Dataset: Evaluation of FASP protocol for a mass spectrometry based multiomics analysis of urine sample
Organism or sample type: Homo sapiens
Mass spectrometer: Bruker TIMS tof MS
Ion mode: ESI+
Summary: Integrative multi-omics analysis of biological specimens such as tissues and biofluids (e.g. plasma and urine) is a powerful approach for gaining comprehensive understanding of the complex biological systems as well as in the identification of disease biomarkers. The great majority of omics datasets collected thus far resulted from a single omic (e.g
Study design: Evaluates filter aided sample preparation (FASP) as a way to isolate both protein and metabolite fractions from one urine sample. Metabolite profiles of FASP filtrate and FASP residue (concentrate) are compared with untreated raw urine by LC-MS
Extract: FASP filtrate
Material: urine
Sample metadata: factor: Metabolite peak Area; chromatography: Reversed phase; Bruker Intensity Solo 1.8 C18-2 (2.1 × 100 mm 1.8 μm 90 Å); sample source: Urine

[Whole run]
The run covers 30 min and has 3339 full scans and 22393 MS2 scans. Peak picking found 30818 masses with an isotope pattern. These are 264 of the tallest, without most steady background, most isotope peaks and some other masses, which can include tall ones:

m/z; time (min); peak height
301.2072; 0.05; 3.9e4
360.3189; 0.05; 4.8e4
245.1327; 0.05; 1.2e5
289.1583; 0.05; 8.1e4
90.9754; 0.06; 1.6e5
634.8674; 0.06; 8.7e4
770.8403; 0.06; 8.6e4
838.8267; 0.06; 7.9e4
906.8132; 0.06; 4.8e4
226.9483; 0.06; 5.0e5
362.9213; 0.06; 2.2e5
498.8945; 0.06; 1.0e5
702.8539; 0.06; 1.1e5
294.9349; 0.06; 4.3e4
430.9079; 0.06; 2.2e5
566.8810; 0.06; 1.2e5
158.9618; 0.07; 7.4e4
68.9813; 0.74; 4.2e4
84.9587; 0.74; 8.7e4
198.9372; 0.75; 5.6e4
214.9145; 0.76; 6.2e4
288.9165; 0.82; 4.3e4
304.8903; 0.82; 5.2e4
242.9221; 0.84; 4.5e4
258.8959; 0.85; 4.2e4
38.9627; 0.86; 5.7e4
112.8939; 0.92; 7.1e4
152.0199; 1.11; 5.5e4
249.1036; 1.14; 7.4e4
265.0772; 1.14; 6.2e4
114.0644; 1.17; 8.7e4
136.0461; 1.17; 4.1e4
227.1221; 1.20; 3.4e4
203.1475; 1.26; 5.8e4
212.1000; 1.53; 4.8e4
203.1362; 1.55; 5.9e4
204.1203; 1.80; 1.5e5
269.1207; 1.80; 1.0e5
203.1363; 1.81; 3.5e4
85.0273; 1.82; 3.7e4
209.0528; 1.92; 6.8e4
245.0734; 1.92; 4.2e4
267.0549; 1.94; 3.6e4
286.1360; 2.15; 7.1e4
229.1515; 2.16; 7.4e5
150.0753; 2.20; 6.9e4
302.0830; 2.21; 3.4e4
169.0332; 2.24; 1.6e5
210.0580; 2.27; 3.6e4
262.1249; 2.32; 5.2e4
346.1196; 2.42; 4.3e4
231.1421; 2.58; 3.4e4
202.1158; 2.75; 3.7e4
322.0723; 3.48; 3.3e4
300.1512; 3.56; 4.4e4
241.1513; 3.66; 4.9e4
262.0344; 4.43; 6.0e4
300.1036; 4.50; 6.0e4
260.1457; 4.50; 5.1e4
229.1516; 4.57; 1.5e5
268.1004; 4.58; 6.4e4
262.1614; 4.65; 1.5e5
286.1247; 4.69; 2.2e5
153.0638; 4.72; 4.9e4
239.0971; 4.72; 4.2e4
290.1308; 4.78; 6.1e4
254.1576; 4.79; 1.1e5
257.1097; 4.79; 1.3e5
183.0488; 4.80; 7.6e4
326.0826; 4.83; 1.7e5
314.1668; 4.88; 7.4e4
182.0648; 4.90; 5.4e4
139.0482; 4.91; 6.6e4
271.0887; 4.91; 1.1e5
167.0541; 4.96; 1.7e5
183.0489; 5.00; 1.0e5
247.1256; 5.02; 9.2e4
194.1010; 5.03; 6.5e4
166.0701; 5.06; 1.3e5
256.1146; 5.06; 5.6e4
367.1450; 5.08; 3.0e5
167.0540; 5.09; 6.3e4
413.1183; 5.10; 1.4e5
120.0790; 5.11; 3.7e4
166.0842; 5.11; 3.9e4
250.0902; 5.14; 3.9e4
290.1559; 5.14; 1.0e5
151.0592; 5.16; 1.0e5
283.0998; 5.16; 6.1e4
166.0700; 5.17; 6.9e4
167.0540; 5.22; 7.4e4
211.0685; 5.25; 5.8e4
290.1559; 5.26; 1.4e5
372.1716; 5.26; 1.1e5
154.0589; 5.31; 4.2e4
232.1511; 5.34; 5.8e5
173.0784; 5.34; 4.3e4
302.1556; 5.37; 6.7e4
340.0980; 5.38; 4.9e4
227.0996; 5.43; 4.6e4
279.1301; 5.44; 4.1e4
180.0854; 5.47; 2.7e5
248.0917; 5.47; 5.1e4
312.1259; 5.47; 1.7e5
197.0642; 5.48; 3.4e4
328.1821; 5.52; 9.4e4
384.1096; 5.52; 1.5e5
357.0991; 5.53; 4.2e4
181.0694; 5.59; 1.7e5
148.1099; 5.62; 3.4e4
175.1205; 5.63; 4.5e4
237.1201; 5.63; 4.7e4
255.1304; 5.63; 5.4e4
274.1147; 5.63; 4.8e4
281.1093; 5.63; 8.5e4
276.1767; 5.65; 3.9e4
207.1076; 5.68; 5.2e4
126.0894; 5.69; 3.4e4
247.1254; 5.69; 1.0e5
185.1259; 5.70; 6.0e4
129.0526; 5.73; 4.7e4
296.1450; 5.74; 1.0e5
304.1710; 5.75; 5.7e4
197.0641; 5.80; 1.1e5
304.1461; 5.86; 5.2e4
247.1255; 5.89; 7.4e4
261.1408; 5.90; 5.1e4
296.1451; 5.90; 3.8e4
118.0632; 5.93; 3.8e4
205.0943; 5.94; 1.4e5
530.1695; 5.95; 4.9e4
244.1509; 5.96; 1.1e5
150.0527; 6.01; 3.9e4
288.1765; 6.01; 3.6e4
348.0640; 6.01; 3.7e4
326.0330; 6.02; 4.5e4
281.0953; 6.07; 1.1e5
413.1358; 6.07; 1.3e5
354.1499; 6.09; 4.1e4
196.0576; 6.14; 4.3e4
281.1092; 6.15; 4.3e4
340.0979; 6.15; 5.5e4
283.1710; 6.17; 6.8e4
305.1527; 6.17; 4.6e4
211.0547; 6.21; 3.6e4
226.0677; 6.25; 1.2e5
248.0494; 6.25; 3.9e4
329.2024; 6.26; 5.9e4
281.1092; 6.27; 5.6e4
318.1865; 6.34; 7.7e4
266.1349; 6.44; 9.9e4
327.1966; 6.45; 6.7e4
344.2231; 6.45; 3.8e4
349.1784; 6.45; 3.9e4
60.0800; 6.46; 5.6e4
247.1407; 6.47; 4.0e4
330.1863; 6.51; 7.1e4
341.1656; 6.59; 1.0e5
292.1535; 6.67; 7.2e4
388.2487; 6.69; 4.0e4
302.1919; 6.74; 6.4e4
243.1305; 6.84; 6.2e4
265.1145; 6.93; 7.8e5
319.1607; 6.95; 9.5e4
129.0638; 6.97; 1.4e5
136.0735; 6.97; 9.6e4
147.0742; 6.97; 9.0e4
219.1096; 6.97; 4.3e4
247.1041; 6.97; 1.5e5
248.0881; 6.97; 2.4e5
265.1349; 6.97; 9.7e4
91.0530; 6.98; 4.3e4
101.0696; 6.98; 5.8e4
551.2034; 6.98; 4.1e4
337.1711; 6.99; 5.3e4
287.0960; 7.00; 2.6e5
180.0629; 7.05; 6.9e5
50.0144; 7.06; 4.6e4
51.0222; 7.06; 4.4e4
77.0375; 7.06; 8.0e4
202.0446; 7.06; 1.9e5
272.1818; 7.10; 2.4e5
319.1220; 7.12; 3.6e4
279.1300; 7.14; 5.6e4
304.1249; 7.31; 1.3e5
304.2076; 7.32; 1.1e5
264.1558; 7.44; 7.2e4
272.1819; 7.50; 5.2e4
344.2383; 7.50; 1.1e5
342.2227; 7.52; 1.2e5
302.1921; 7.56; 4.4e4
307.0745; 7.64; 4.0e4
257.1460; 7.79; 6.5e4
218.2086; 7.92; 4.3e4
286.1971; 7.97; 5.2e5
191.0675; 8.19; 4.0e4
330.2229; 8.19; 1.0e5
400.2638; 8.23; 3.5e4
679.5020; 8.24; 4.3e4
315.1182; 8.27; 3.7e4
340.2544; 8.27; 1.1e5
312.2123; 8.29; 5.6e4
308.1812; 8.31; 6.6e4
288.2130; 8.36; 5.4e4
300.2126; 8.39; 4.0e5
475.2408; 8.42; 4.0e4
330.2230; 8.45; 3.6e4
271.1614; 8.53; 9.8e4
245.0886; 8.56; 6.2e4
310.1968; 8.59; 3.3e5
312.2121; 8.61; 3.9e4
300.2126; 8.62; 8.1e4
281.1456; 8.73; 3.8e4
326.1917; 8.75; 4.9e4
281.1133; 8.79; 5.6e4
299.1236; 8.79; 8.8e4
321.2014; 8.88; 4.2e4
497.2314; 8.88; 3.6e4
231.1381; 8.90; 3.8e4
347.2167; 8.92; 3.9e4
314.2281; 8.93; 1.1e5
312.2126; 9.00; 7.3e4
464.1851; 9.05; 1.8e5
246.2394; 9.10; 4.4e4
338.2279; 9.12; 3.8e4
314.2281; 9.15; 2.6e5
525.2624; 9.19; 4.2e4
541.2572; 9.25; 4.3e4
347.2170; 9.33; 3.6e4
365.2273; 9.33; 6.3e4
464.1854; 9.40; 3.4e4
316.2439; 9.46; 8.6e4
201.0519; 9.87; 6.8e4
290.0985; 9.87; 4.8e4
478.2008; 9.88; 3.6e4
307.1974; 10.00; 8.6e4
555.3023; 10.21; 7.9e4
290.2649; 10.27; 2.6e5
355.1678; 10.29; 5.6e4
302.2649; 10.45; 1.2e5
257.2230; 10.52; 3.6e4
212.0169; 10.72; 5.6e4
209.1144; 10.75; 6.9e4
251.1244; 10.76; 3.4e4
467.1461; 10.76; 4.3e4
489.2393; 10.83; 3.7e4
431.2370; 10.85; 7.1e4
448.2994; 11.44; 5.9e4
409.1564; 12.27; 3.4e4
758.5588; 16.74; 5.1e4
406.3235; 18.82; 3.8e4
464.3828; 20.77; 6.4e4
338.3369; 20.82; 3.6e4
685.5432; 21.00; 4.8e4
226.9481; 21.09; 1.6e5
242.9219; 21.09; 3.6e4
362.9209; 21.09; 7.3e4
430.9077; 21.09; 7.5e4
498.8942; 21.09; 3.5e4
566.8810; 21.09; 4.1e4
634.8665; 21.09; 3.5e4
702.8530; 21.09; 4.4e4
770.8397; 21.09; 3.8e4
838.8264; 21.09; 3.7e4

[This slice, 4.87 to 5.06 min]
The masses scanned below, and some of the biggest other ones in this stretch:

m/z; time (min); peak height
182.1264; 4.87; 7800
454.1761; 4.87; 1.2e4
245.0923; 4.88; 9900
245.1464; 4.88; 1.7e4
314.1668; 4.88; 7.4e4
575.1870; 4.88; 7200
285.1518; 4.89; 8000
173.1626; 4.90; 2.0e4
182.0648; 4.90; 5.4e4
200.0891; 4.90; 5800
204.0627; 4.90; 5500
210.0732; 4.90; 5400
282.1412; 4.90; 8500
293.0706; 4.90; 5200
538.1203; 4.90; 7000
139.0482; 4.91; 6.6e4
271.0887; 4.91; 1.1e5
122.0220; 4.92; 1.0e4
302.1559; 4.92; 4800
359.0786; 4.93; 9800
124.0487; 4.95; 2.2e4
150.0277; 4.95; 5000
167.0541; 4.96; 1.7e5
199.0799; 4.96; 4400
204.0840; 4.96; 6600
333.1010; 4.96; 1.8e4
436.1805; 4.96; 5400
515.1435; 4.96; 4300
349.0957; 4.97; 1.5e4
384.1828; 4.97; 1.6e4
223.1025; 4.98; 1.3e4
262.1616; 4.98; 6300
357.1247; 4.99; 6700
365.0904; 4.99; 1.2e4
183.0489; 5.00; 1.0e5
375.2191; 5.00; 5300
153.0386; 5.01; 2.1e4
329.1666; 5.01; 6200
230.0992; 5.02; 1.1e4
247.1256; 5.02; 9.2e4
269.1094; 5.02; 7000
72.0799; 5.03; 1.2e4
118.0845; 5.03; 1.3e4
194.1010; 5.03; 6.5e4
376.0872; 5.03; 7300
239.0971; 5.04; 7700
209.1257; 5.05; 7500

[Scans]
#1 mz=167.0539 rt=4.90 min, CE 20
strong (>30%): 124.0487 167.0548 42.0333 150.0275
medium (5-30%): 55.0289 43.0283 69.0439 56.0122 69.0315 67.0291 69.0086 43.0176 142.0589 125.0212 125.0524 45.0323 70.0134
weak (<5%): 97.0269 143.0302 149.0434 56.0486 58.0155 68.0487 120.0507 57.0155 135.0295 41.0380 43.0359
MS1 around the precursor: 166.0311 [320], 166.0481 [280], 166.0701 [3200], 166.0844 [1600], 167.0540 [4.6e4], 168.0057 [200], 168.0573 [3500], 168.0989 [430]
Likely formula C6H6N4O2 ([M+H]+, ion C6H7N4O2+). Estimated probability 0.96. Class: Imidazopyrimidines.
Chance of each structure for C6H6N4O2 [M+H]+: 9-Methylxanthine, Cn1cnc2c(=O)[nH]c(=O)[nH]c21 (0.06) | 7-methylxanthine, Cn1cnc2nc(O)nc(O)c21 (0.05) | 5-amino-3-methylimidazo[4,5-d][1,3]oxazin-7-one, Cn1cnc2c(=O)oc(N)nc21 (0.04) | not listed (0.85)
Fragment ions: 42.0333 C2H4N+ | 43.0176 C2H3O+ | 45.0323 C2H5O+ | 55.0289 C2H3N2+ | 56.0122 C2H2NO+ | 67.0291 C3H3N2+ | 69.0086 C2HN2O+ (C4H6N2O lost) | 69.0439 C3H5N2+ (C3H2N2O2 lost) | 124.0487 C5H6N3O+ (HNCO lost) | 150.0275 C6H4N3O2+ (NH3 lost) | 167.0548 C6H7N4O2+ (precursor)

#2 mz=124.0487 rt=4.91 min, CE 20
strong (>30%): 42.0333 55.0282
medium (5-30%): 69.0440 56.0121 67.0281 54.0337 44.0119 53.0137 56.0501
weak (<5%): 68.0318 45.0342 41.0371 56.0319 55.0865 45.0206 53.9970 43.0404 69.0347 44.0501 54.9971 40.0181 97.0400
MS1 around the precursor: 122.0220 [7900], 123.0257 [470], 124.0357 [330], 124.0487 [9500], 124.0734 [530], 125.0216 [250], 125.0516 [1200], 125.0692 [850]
Comes out with scan 1, whose fragments include this mass, so it may be a piece formed before the scan. Without that clue: Likely formula C5H5N3O ([M+H]+, ion C5H6N3O+). Estimated probability 0.96.
Fragment ions: 41.0371 C3H5+ (C2HN3O lost) | 42.0333 C2H4N+ (C3H2N2O lost) | 44.0119 CH2NO+ (C4H4N2 lost) | 53.0137 C2HN2+ (C3H5NO lost) | 54.0337 C3H4N+ (C2H2N2O lost) | 55.0282 C2H3N2+ (C3H3NO lost) | 56.0121 C2H2NO+ (C3H4N2 lost) | 56.0501 C3H6N+ (C2N2O lost) | 67.0281 C3H3N2+ (C2H3NO lost) | 69.0440 C3H5N2+ (C2HNO lost)

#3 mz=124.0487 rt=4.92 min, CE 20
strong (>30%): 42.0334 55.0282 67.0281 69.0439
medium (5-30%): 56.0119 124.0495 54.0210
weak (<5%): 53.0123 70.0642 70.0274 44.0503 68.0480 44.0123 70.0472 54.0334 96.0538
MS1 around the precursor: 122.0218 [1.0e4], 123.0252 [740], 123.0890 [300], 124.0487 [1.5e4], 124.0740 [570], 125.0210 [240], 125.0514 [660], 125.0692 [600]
Appears at about the same time as scan 1, whose fragments include this mass, so it may be a piece formed before the scan. Without that clue: Likely formula C5H5N3O ([M+H]+, ion C5H6N3O+). Estimated probability 0.99.
Fragment ions: 42.0334 C2H4N+ (C3H2N2O lost) | 53.0123 C2HN2+ (C3H5NO lost) | 55.0282 C2H3N2+ (C3H3NO lost) | 56.0119 C2H2NO+ (C3H4N2 lost) | 67.0281 C3H3N2+ (C2H3NO lost) | 69.0439 C3H5N2+ (C2HNO lost) | 124.0495 C5H6N3O+ (precursor)

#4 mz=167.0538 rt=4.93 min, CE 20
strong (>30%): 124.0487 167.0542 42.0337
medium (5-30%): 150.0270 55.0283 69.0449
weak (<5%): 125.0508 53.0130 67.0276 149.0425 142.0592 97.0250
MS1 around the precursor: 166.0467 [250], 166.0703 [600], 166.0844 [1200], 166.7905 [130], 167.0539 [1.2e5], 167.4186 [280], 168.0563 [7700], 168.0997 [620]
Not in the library, but it fragments like 7-MeG (Cn1cnc2[nH]c(=N)nc(O)c21) offset by +0.9840 = +O -HN. Formula C6H6N4O2, [M+H]+. Suggests NH replaced by O (such as amide to acid). The link is tentative.
Fragment ions: 42.0337 C2H4N+ | 67.0276 C3H3N2+ | 69.0449 C3H5N2+ (C3H2N2O2 lost) | 124.0487 C5H6N3O+ (HNCO lost) | 167.0542 C6H7N4O2+ (precursor)

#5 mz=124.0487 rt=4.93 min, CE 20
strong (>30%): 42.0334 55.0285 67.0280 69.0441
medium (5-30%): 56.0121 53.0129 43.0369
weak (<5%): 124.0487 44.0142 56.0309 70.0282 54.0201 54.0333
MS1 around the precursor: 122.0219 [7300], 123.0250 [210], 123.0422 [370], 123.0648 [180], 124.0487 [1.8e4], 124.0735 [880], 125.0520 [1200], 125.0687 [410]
Appears at about the same time as scan 1, whose fragments include this mass, so it may be a piece broken off in the ion source. Without that clue: Likely formula C5H5N3O ([M+H]+, ion C5H6N3O+). Estimated probability 0.98.
Fragment ions: 42.0334 C2H4N+ (C3H2N2O lost) | 53.0129 C2HN2+ (C3H5NO lost) | 55.0285 C2H3N2+ (C3H3NO lost) | 56.0121 C2H2NO+ (C3H4N2 lost) | 67.0280 C3H3N2+ (C2H3NO lost) | 69.0441 C3H5N2+ (C2HNO lost) | 124.0487 C5H6N3O+ (precursor)

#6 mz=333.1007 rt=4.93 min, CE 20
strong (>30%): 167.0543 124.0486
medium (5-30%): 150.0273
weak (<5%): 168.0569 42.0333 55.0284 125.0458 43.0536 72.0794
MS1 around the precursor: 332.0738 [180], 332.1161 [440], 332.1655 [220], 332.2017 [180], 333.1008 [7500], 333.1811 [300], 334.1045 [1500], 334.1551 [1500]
Comes out with scan 1, and together they fit one molecule, C6H6N4O2, as [M+H]+ there and [2M+H]+ here. The ion is then C12H13N8O4+.
Fragment ions: 42.0333 C2H4N+

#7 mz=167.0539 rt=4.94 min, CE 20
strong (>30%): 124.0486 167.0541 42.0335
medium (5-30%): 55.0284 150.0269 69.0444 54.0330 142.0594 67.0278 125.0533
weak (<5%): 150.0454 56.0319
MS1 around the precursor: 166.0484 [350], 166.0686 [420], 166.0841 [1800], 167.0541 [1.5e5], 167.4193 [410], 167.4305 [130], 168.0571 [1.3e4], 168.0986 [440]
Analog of 7-MeG (Cn1cnc2[nH]c(=N)nc(O)c21); mass difference +0.9840, +O -HN. So [M+H]+ of C6H6N4O2. Most simply NH replaced by O (such as amide to acid), position undetermined. The link is tentative.
Fragment ions: 42.0335 C2H4N+ | 67.0278 C3H3N2+ | 69.0444 C3H5N2+ (C3H2N2O2 lost) | 124.0486 C5H6N3O+ (HNCO lost) | 167.0541 C6H7N4O2+ (precursor)

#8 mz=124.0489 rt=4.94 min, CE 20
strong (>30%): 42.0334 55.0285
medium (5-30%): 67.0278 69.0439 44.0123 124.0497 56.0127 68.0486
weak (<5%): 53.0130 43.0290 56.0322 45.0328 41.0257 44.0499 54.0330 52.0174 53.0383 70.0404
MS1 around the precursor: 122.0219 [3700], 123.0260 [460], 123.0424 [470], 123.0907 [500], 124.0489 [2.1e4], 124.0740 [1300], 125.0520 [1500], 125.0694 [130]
Elutes with scan 1, whose fragments include this mass, so it may be a piece broken off in the ion source. Without that clue: Composition C5H6N3O+; not identified further. Estimated probability 1.00.
Fragment ions: 42.0334 C2H4N+ (C3H2N2O lost) | 44.0123 CH2NO+ (C4H4N2 lost) | 53.0130 C2HN2+ (C3H5NO lost) | 55.0285 C2H3N2+ (C3H3NO lost) | 56.0127 C2H2NO+ (C3H4N2 lost) | 67.0278 C3H3N2+ (C2H3NO lost) | 68.0486 C4H6N+ (CN2O lost) | 69.0439 C3H5N2+ (C2HNO lost) | 124.0497 C5H6N3O+ (precursor)

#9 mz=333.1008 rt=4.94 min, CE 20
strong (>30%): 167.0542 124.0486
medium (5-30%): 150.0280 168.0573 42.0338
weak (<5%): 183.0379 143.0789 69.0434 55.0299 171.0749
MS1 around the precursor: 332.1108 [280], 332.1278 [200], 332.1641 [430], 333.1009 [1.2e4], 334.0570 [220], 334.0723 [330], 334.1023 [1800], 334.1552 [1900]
Elutes with scan 1, and the two masses fit one molecule, C6H6N4O2, as [M+H]+ there and [2M+H]+ here. That would make the ion C12H13N8O4+.
Fragment ions: 42.0338 C2H4N+ | 150.0280 C6H4N3O2+

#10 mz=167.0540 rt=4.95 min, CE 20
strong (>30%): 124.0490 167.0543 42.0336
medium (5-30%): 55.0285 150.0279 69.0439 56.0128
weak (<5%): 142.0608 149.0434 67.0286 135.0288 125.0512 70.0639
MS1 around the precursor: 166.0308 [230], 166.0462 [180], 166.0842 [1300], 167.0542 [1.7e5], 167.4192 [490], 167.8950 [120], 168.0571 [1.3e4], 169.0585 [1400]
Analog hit: 7-MeG | Cn1cnc2[nH]c(=N)nc(O)c21 | [M+H]+ | delta +0.9840 | +O -HN. Likely C6H6N4O2, observed as [M+H]+. Probably NH replaced by O (such as amide to acid); the site is not known. The link is tentative.
Fragment ions: 42.0336 C2H4N+ | 67.0286 C3H3N2+ | 69.0439 C3H5N2+ (C3H2N2O2 lost) | 124.0490 C5H6N3O+ (HNCO lost) | 149.0434 C6H5N4O+ (H2O lost) | 150.0279 C6H4N3O2+ (NH3 lost) | 167.0543 C6H7N4O2+ (precursor)

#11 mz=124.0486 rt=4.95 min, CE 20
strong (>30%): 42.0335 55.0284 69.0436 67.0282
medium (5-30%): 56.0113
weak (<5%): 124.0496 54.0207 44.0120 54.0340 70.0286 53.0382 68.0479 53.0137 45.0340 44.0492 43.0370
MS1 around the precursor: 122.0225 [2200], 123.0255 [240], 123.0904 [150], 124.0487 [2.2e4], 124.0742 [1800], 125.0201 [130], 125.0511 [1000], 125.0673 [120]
Elutes with scan 1, which has this ion among its fragments, so it may be a piece formed before the scan. From this scan alone: Likely formula C5H5N3O ([M+H]+, ion C5H6N3O+). Estimated probability 0.98.
Fragment ions: 42.0335 C2H4N+ (C3H2N2O lost) | 44.0120 CH2NO+ (C4H4N2 lost) | 54.0340 C3H4N+ (C2H2N2O lost) | 55.0284 C2H3N2+ (C3H3NO lost) | 56.0113 C2H2NO+ (C3H4N2 lost) | 67.0282 C3H3N2+ (C2H3NO lost) | 69.0436 C3H5N2+ (C2HNO lost) | 124.0496 C5H6N3O+ (precursor)

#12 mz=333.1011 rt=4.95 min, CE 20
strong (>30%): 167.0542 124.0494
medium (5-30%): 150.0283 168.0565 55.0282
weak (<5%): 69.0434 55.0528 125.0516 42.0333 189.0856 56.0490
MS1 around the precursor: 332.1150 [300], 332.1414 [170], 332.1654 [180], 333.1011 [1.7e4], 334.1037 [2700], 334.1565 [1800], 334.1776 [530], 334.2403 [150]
Comes out with scan 1, and together they fit one molecule, C6H6N4O2, as [M+H]+ there and [2M+H]+ here. The ion is then C12H13N8O4+.
Fragment ions: 55.0282 C2H3N2+ | 69.0434 C3H5N2+ | 124.0494 C5H6N3O+ | 150.0283 C6H4N3O2+

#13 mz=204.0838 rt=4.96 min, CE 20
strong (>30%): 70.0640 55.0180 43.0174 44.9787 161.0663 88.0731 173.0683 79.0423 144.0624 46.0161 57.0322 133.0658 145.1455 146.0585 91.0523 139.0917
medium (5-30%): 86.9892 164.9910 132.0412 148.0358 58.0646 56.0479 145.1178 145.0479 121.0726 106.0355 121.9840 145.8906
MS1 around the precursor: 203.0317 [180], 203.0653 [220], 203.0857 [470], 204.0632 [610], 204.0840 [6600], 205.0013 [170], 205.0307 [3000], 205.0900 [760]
Ion formula probably C8H14NO5+. A better scan would help confirm this. Estimated probability 0.84.
Fragment ions: 43.0174 C2H3O+ | 55.0180 C3H3O+ | 56.0479 C3H6N+ | 57.0322 C3H5O+ | 58.0646 C3H8N+ | 70.0640 C4H8N+ | 91.0523 C7H7+ | 145.0479 C6H9O4+ (C2H5NO lost)

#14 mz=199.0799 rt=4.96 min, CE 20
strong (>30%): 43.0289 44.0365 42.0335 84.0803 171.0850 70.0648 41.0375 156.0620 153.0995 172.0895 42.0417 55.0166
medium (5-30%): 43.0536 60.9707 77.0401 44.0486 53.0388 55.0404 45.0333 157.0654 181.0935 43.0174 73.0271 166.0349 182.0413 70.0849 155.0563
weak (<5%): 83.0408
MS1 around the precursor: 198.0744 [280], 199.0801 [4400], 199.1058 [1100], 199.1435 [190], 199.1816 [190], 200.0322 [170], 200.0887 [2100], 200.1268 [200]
Mass differences fit CO to 171.0850. Small ions: 70.0648 C4H8N+, 53.0388 C4H5+, 45.0333 C2H5O+, 44.0486 C2H6N+, 43.0536 C3H7+, 43.0174 C2H3O+, 42.0335 C2H4N+, 41.0375 C3H5+. Commonly read as 70.0648 (proline immonium), though other structures fit. Formula candidates: C7H11N4O3+ 0.12.

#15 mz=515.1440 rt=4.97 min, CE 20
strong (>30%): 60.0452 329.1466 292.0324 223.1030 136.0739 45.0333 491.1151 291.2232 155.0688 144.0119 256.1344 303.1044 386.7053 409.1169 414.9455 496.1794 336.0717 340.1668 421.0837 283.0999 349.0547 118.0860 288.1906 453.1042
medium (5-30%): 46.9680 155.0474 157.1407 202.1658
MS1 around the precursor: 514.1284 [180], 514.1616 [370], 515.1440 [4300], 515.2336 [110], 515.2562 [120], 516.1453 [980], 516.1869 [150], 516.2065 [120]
Small ions: 118.0860 C5H12NO2+, 60.0452 C2H6NO+, 45.0333 C2H5O+.

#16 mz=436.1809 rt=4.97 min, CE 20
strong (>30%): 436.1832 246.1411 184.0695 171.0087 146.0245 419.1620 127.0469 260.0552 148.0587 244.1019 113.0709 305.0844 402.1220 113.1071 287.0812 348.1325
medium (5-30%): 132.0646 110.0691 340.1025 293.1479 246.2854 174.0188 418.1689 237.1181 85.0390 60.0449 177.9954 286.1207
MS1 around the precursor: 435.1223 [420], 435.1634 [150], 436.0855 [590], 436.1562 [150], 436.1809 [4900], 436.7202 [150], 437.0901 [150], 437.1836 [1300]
Mass differences fit H2O to 418.1689. Small ions: 132.0646 C5H10NO3+, 113.1071 C6H13N2+, 113.0709 C5H9N2O+, 85.0390 C3H5N2O+, 60.0449 C2H6NO+. Formula candidates: C19H26N5O7+ 0.12.

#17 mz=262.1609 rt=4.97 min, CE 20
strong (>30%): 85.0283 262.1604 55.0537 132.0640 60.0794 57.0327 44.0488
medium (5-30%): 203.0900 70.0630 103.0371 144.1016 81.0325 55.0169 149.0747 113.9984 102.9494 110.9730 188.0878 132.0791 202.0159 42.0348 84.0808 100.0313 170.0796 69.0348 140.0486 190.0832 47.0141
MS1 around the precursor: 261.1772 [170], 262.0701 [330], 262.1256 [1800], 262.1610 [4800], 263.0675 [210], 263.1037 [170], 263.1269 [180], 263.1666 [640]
Mass differences fit C3H9N to 203.0900. Small ions: 132.0640 C5H10NO3+, 103.0371 C4H7O3+, 84.0808 C5H10N+, 70.0630 C4H8N+, 69.0348 C4H5O+, 60.0794 C3H10N+, 57.0327 C3H5O+, 55.0537 C4H7+, 55.0169 C3H3O+, 44.0488 C2H6N+, 42.0348 C2H4N+. Commonly read as 84.0808 (lysine or pipecolate immonium), 70.0630 (proline immonium), though other structures fit. Formula candidates: C12H24NO5+ 0.34.

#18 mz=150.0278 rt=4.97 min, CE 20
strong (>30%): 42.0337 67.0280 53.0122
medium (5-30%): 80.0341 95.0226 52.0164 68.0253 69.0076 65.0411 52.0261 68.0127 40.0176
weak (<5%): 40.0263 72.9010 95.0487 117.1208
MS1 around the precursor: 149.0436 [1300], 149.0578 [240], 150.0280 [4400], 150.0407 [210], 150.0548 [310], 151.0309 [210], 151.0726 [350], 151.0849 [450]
Comes out with scan 1, and together they fit one molecule, C6H6N4O2, as [M+H]+ there and [M+H-NH3]+ here. Going by this scan only: Small ions: 69.0076 C2HN2O+, 68.0127 C3H2NO+, 67.0280 C3H3N2+, 53.0122 C2HN2+, 52.0164 C3H2N+, 42.0337 C2H4N+, 40.0176 C2H2N+. Formula candidates: C6H4N3O2+ 0.36.

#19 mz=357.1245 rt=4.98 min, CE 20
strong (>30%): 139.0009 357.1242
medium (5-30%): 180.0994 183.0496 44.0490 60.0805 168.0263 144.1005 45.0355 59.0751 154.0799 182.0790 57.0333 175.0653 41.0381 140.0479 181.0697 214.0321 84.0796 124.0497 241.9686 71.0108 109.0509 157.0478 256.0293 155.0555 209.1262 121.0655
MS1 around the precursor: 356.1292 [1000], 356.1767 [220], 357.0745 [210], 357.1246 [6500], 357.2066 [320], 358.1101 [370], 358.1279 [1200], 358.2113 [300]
Small ions: 84.0796 C5H10N+, 71.0108 C3H3O2+, 60.0805 C3H10N+, 57.0333 C3H5O+, 44.0490 C2H6N+, 41.0381 C3H5+.

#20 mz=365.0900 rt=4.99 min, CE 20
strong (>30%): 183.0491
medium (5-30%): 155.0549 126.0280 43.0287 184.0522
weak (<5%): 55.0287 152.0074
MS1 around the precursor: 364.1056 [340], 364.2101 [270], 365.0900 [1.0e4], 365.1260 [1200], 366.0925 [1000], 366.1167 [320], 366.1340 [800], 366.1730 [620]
Composition C12H13N8O6+; not identified further. Estimated probability 0.91. Class: Imidazopyrimidines.
Fragment ions: 55.0287 C2H3N2+ | 126.0280 C4H4N3O2+

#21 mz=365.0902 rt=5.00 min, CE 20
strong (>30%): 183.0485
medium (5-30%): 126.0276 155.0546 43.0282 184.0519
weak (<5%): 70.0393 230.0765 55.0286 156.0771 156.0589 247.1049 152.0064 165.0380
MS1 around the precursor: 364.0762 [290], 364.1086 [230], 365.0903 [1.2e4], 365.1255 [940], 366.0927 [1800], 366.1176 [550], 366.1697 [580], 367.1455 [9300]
Composition C12H13N8O6+; not identified further. Estimated probability 0.91. Class: Imidazopyrimidines.

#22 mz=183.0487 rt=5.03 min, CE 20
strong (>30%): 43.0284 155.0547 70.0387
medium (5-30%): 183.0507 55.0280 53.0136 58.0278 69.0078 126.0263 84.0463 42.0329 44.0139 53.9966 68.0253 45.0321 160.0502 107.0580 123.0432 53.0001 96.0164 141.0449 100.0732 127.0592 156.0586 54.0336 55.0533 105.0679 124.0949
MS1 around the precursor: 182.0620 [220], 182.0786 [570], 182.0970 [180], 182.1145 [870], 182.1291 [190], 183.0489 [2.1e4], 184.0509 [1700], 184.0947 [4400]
Composition C6H7N4O3+; not identified further. Estimated probability 1.00. Class: Imidazopyrimidines.
Fragment ions: 42.0329 C2H4N+ | 44.0139 CH2NO+ | 53.0001 C3HO+ | 53.0136 C2HN2+ | 53.9966 C2NO+ | 54.0336 C3H4N+ | 55.0280 C2H3N2+ | 55.0533 C4H7+ | 58.0278 C2H4NO+ | 69.0078 C2HN2O+ | 127.0592 C4H7N4O+ (C2O2 lost) | 155.0547 C5H7N4O2+ (CO lost) | 183.0507 C6H7N4O3+ (precursor)

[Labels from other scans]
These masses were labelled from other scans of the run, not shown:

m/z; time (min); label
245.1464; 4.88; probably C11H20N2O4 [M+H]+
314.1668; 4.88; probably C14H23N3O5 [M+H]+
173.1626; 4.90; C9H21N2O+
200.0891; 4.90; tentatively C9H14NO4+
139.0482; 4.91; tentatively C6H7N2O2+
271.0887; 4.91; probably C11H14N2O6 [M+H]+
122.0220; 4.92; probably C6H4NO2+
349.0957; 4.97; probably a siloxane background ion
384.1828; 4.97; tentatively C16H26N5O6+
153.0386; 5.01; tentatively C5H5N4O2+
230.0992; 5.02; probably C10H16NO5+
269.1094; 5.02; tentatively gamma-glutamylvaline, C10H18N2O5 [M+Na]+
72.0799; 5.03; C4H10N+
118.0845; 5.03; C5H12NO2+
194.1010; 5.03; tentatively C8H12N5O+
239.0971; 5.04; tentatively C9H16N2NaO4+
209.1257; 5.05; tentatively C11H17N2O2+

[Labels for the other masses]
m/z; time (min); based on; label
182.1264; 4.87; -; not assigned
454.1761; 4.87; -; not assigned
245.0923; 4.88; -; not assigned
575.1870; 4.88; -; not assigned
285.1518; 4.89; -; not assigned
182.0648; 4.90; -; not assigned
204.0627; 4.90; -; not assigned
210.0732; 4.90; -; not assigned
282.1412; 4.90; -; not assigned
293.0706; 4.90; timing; probably [M+Na]+ of the molecule that gives 271.0887 (C11H14N2O6)
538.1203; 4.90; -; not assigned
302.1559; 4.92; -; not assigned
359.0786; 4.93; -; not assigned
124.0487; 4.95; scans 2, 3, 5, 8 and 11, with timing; C5H6N3O+, probably an in-source fragment of the molecule that gives 167.0541 (C6H6N4O2)
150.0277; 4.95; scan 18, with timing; probably [M+H-NH3]+ of the molecule that gives 167.0541 (C6H6N4O2)
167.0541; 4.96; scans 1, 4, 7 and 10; probably C6H6N4O2 [M+H]+
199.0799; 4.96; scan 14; not assigned
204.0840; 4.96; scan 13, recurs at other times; tentatively C8H14NO5+ (perhaps background, or a peak's tail)
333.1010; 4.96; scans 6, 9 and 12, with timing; probably [2M+H]+ of the molecule that gives 167.0541 (C6H6N4O2)
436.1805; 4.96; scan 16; not assigned
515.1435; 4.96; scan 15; not assigned
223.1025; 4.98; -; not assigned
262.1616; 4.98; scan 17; not assigned
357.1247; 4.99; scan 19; not assigned
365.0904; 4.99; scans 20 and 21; C12H13N8O6+
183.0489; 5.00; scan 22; C6H7N4O3+
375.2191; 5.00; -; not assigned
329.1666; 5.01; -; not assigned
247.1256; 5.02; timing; probably [M+H]+ of the molecule that gives 269.1094 (tentatively gamma-glutamylvaline)
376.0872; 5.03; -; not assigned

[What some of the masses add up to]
- At 4.91 min, 2 masses probably come from one molecule, C11H14N2O6: 271.0887 [M+H]+ and 293.0706 [M+Na]+.
- At 4.96 min, 4 masses probably come from one molecule, C6H6N4O2: 167.0541 [M+H]+, 333.1010 [2M+H]+, 150.0277 [M+H-NH3]+ and 124.0487 fragment.
- At 5.02 min, 2 masses probably come from one molecule, tentatively gamma-glutamylvaline (C10H18N2O5): 269.1094 [M+Na]+ and 247.1256 [M+H]+.